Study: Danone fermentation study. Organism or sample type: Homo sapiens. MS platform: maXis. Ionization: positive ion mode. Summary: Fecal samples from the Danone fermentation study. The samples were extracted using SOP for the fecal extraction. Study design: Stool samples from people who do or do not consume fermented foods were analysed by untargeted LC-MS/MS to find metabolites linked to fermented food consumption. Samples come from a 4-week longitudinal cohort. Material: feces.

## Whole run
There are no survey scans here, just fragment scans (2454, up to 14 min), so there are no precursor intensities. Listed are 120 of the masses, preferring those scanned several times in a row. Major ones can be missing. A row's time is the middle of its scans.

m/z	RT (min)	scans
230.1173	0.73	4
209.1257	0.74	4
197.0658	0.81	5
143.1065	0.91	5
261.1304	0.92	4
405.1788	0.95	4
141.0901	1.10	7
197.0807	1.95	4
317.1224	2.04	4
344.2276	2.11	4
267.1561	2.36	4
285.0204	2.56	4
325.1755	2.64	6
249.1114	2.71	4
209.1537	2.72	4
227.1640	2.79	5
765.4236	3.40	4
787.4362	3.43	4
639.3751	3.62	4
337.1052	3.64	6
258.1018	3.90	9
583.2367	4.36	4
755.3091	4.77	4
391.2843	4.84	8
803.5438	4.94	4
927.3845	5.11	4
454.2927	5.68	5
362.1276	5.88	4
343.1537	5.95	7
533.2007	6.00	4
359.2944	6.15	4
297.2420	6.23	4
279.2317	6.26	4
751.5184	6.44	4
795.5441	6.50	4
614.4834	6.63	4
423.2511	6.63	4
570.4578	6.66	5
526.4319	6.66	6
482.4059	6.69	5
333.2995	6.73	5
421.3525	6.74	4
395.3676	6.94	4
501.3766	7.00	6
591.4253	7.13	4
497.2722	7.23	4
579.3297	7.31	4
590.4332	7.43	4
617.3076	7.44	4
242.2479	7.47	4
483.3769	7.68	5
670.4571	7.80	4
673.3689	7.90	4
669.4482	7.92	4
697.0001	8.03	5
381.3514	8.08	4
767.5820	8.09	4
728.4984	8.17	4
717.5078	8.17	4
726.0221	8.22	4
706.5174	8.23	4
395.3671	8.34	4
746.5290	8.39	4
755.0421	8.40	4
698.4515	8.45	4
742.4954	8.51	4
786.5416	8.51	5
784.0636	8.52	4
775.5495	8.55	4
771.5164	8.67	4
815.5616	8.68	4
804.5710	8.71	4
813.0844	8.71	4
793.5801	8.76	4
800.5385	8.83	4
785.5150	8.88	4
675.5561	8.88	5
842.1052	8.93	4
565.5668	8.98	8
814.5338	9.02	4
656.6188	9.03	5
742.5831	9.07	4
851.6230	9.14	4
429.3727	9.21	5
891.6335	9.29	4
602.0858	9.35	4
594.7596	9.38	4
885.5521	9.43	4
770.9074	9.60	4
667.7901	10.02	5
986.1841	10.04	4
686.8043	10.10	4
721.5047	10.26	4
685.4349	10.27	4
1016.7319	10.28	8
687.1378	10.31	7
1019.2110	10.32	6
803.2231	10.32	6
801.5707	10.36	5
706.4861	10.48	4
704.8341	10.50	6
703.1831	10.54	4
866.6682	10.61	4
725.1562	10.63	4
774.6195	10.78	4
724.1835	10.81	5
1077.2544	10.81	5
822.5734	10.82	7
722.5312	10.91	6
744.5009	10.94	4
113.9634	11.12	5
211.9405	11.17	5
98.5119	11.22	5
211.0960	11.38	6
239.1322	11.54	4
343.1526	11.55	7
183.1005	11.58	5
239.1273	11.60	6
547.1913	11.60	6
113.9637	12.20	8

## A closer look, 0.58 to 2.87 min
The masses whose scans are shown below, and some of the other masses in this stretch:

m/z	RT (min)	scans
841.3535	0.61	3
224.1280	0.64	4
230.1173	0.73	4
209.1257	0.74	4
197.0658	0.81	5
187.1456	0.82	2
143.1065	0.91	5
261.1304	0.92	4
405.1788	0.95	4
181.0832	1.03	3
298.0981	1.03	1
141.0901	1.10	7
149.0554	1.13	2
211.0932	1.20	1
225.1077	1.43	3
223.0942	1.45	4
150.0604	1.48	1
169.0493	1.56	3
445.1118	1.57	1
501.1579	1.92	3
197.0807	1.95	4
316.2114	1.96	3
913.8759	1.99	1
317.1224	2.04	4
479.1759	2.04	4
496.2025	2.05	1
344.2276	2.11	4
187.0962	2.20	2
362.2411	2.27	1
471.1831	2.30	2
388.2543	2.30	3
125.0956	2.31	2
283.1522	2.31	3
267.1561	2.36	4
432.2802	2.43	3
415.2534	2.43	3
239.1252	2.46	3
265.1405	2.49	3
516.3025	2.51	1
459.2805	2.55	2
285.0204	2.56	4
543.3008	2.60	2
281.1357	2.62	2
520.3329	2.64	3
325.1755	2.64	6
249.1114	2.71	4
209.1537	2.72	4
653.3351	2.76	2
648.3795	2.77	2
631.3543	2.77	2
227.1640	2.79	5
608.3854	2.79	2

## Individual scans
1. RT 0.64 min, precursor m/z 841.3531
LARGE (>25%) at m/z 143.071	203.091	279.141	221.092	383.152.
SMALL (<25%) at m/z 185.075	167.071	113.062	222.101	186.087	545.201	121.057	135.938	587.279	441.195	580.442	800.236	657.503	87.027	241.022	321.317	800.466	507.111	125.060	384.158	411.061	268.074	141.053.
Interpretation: Tentative composition C33H61O24+. This scan alone may not settle the call.

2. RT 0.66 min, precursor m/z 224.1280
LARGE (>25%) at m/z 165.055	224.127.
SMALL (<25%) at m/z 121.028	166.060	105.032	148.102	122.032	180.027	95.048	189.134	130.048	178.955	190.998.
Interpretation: Tentative composition C12H18NO3+. This scan alone may not settle the call. (p = 0.89).
Fragment ions:
121.028 C7H5O2+
165.055 C9H9O3+
224.127 C12H18NO3+ (precursor)

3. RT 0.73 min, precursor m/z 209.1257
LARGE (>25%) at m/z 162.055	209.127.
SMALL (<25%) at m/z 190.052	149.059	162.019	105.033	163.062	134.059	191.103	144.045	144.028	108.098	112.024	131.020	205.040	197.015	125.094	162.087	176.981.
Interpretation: The ion is C9H18N2NaO2+. This ion alone may not settle the call. Much of the strong signal is not assigned to this ion.

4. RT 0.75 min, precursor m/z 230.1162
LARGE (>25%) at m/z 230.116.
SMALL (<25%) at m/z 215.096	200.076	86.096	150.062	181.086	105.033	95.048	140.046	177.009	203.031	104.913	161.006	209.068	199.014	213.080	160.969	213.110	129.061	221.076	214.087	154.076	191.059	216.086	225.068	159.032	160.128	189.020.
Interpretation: Tentative composition C14H16NO2+. This scan alone may not settle the call.

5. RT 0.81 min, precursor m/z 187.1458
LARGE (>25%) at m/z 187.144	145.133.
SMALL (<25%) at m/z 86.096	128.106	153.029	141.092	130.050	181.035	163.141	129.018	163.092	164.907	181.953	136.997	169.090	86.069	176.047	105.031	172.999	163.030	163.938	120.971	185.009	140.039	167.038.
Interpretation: By mass alone: 86.096 C5H12N+. Often a marker: 86.096 (leucine or isoleucine immonium); isomers are possible.

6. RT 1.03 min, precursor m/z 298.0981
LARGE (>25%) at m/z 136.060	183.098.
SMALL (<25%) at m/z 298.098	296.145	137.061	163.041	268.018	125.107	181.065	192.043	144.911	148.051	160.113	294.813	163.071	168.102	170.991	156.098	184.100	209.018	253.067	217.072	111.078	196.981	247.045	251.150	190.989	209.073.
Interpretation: Tentative composition C11H16N5O3S+. This scan alone may not settle the call.

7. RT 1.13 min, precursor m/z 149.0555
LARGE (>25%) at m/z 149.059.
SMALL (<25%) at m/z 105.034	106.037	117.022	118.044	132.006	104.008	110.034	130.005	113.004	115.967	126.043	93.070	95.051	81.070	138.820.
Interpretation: By mass alone: 110.034 C4H4N3O+, 81.070 C6H9+.

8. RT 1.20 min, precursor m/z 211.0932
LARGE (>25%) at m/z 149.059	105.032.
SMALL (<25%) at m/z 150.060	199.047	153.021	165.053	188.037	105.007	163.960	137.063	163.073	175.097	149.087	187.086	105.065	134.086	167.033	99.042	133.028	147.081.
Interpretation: Tentative composition C9H16NaO4+. This scan alone may not settle the call.

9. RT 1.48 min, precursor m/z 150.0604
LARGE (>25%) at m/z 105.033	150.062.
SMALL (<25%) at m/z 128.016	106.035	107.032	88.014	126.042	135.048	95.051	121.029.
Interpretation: Tentative composition C7H10NaO2+. What was isolated is the M+1 isotope of that ion.

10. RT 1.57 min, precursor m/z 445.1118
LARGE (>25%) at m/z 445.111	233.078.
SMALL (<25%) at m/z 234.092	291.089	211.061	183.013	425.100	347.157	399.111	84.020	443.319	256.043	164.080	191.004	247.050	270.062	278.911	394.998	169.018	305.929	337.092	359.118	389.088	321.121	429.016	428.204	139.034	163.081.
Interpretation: Tentative composition C20H22NaO10+. This ion alone may not settle the call.

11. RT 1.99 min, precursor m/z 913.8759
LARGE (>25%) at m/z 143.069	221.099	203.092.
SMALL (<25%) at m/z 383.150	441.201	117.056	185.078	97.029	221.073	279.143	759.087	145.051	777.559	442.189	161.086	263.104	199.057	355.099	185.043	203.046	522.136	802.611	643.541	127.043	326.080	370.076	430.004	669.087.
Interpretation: By mass alone: 97.029 C5H5O2+.

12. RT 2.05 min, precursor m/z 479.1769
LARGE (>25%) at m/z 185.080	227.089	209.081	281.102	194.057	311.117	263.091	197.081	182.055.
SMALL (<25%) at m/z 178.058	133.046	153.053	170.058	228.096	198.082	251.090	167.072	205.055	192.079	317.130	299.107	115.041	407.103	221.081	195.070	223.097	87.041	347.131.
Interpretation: Likely Kelampayoside A, COc1cc(OC2OC(COC3OCC(O)(CO)C3O)C(O)C(O)C2O)cc(OC)c1OC or a close isomer (C20H30O13, [M+H]+). (p = 0.86). Class: Organooxygen compounds.
Candidates for C20H30O13 [M+H]+, with the chance of each:
Kelampayoside A, COc1cc(OC2OC(COC3OCC(O)(CO)C3O)C(O)C(O)C2O)cc(OC)c1OC (0.24)
COc1cc(OC2OC(COC3OCC(O)C(O)C3O)C(O)C(O)C2O)cc(OC)c1OC (0.03)
other (0.73)
Fragment ions:
153.053 C8H9O3+
170.058 C8H10O4+•
185.080 C9H13O4+
194.057 C10H10O4+•
197.081 C10H13O4+
209.081 C11H13O4+
221.081 C12H13O4+
223.097 C12H15O4+
251.090 C13H15O5+
263.091 C14H15O5+
281.102 C14H17O6+

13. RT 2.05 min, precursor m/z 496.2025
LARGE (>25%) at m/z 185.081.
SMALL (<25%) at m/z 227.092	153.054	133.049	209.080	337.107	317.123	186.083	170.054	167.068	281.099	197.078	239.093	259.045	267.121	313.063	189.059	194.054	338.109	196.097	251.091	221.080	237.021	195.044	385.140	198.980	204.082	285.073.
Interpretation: Appears at about the same time as scan 12, and the two masses fit one molecule, C20H30O13, as [M+H]+ there and [M+NH4]+ here. That would make the ion C20H34NO13+.
Candidates for C20H30O13 [M+NH4]+, with the chance of each:
COc1cc(OC2OC(COC3OCC(O)C(O)C3O)C(O)C(O)C2O)cc(OC)c1OC (0.12)
COc1cc(OC2OC(COC3OC(CO)C(O)C3O)C(O)C(O)C2O)cc(OC)c1OC (0.08)
Kelampayoside A, COc1cc(OC2OC(COC3OCC(O)(CO)C3O)C(O)C(O)C2O)cc(OC)c1OC (0.04)
other (0.76)
Fragment ions:
133.049 C5H9O4+
153.054 C8H9O3+
185.081 C9H13O4+
195.044 C13H7O2+
196.097 C10H14NO3+
209.080 C11H13O4+
221.080 C12H13O4+
227.092 C11H15O5+
251.091 C13H15O5+
259.045 C10H11O8+
267.121 C14H19O5+
317.123 C14H21O8+
338.109 C12H20NO10+

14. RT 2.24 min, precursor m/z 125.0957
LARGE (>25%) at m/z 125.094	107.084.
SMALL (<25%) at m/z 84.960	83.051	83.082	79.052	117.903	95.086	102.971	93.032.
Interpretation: Ion C8H13O+, likely [M+H]+ of C8H12O; structure open. This scan alone may not settle the call. (p = 0.80).
Candidates for C8H12O [M+H]+, with the chance of each:
3-propan-2-ylidenecyclopentan-1-one, CC(C)=C1CCC(=O)C1 (0.04)
3,5-Dimethyl-2-cyclohexen-1-one, CC1=CC(=O)CC(C)C1 (0.04)
2,4-dimethylcyclohex-2-en-1-one, CC1=CC(C)CCC1=O (0.04)
1-(5-methylcyclopenten-1-yl)ethanone, CC(=O)C1=CCCC1C (0.03)
2,3-Dimethyl-2-cyclohexen-1-one, CC1=C(C)C(=O)CCC1 (0.03)
other (0.82)
Fragment ions:
107.084 C8H11+
125.094 C8H13O+ (precursor)

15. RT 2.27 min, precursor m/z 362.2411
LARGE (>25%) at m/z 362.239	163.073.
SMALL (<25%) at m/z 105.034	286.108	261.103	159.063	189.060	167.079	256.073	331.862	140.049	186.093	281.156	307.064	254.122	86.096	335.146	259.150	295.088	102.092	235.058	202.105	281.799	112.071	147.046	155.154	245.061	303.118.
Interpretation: Tentative composition C18H33N3NaO3+. This ion alone may not settle the call. (p = 0.73).
Fragment ions:
86.096 C5H12N+
102.092 C5H12NO+
105.034 C7H5O+
140.049 C10H6N+
155.154 C9H19N2+
163.073 C8H12NaO2+
167.079 C6H12N2NaO2+
362.239 C18H33N3NaO3+ (precursor)

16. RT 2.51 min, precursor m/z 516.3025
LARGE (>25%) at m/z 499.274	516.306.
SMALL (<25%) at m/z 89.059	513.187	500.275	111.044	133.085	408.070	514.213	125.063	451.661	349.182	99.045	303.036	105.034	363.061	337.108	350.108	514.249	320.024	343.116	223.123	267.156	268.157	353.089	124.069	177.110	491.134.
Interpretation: Ion C22H46NO12+, likely [M+NH4]+ of C22H42O12; structure open. This scan alone may not settle the call. (p = 0.76).
Candidates for C22H42O12 [M+NH4]+, with the chance of each:
OCCOCCOCCOCCOC1COC2C(OCCOCCOCCOCCO)COC12 (0.33)
O=C(CCCCC(=O)OCCOCCOCCOCCO)OCCOCCOCCOCCO (0.05)
other (0.62)
Fragment ions:
89.059 C4H9O2+
99.045 C5H7O2+
105.034 C7H5O+
111.044 C6H7O2+
133.085 C6H13O3+
499.274 C22H43O12+
516.306 C22H46NO12+ (precursor)

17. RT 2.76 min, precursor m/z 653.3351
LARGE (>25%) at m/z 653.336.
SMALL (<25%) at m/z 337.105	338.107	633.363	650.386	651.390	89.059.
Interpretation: Tentative composition C28H54NaO15+. This ion alone may not settle the call. (p = 0.72)

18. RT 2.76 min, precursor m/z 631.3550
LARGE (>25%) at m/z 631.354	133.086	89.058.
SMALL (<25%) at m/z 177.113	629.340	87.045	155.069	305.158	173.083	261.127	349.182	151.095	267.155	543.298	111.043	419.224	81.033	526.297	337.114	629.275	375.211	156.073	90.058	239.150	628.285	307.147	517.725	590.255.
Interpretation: Tentative composition C28H55O15+. This scan alone may not settle the call.

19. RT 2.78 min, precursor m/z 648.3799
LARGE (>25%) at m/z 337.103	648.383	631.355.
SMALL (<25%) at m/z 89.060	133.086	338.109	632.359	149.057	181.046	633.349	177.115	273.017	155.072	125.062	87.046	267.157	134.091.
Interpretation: Tentative composition C28H58NO15+. This scan alone may not settle the call.

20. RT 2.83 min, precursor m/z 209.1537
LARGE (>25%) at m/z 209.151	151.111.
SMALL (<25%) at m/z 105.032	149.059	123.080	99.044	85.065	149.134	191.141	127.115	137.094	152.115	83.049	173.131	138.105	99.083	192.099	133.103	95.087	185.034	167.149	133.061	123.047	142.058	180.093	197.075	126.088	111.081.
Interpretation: Precursor loses C2H4O2 to 149.134. By mass alone: 111.081 C7H11O+.

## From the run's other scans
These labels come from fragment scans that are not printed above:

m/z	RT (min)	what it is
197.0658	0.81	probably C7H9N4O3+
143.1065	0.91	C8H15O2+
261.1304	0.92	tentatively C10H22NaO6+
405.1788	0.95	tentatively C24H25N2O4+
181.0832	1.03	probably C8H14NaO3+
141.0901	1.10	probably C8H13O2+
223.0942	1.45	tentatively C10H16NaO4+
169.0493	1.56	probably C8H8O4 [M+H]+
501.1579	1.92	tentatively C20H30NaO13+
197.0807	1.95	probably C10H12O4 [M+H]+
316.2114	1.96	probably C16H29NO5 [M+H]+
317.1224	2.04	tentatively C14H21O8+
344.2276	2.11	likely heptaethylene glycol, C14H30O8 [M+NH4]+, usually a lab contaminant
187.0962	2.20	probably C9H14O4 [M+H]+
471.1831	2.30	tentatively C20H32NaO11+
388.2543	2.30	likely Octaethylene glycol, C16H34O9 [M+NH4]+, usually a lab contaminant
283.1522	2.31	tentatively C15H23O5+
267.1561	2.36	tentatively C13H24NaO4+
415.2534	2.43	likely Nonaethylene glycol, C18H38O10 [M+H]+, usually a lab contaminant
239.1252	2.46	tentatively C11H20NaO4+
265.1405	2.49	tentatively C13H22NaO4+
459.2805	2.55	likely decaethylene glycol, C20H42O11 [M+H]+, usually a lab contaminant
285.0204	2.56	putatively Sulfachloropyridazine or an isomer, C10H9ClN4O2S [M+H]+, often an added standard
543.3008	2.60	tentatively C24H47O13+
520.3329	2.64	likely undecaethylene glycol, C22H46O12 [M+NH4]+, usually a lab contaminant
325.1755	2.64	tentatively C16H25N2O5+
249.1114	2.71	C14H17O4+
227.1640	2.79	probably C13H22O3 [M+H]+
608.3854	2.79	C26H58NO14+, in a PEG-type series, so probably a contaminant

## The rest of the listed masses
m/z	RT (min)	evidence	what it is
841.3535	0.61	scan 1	tentatively C33H61O24+
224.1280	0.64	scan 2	tentatively C12H18NO3+
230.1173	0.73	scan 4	tentatively C14H16NO2+
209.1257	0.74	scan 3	probably C9H18N2NaO2+ (the spectrum may be mixed)
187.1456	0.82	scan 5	not assigned
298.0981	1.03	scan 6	tentatively C11H16N5O3S+
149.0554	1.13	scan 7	not assigned
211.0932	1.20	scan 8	tentatively C9H16NaO4+
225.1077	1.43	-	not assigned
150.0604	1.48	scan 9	perhaps an isotope peak of C7H10NaO2+
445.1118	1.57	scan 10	tentatively C20H22NaO10+
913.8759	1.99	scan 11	not assigned
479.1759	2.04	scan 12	likely Kelampayoside A or an isomer, C20H30O13 [M+H]+
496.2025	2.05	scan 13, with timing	probably [M+NH4]+ of the molecule that gives 479.1759 (likely Kelampayoside A or an isomer)
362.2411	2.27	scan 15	tentatively C18H33N3NaO3+
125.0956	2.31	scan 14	probably C8H12O [M+H]+
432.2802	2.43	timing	probably [M+NH4]+ of the molecule that gives 415.2534 (likely Nonaethylene glycol), usually a lab contaminant
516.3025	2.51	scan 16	probably C22H42O12 [M+NH4]+, in a PEG-type series, so probably a contaminant
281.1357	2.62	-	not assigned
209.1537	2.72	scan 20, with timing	probably [M+H-H2O]+ of the molecule that gives 227.1640 (C13H22O3)
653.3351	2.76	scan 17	tentatively C28H54NaO15+
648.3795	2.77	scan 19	tentatively C28H58NO15+, in a PEG-type series, so probably a contaminant
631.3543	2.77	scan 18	tentatively C28H55O15+

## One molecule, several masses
- At 2.04 min, 2 masses probably come from one molecule, likely Kelampayoside A or an isomer (C20H30O13): 479.1759 [M+H]+ and 496.2025 [M+NH4]+.
- At 2.43 min, 2 masses probably come from one molecule, likely Nonaethylene glycol (C18H38O10), usually a lab contaminant: 415.2534 [M+H]+ and 432.2802 [M+NH4]+.
- At 2.79 min, 2 masses probably come from one molecule, C13H22O3: 227.1640 [M+H]+ and 209.1537 [M+H-H2O]+.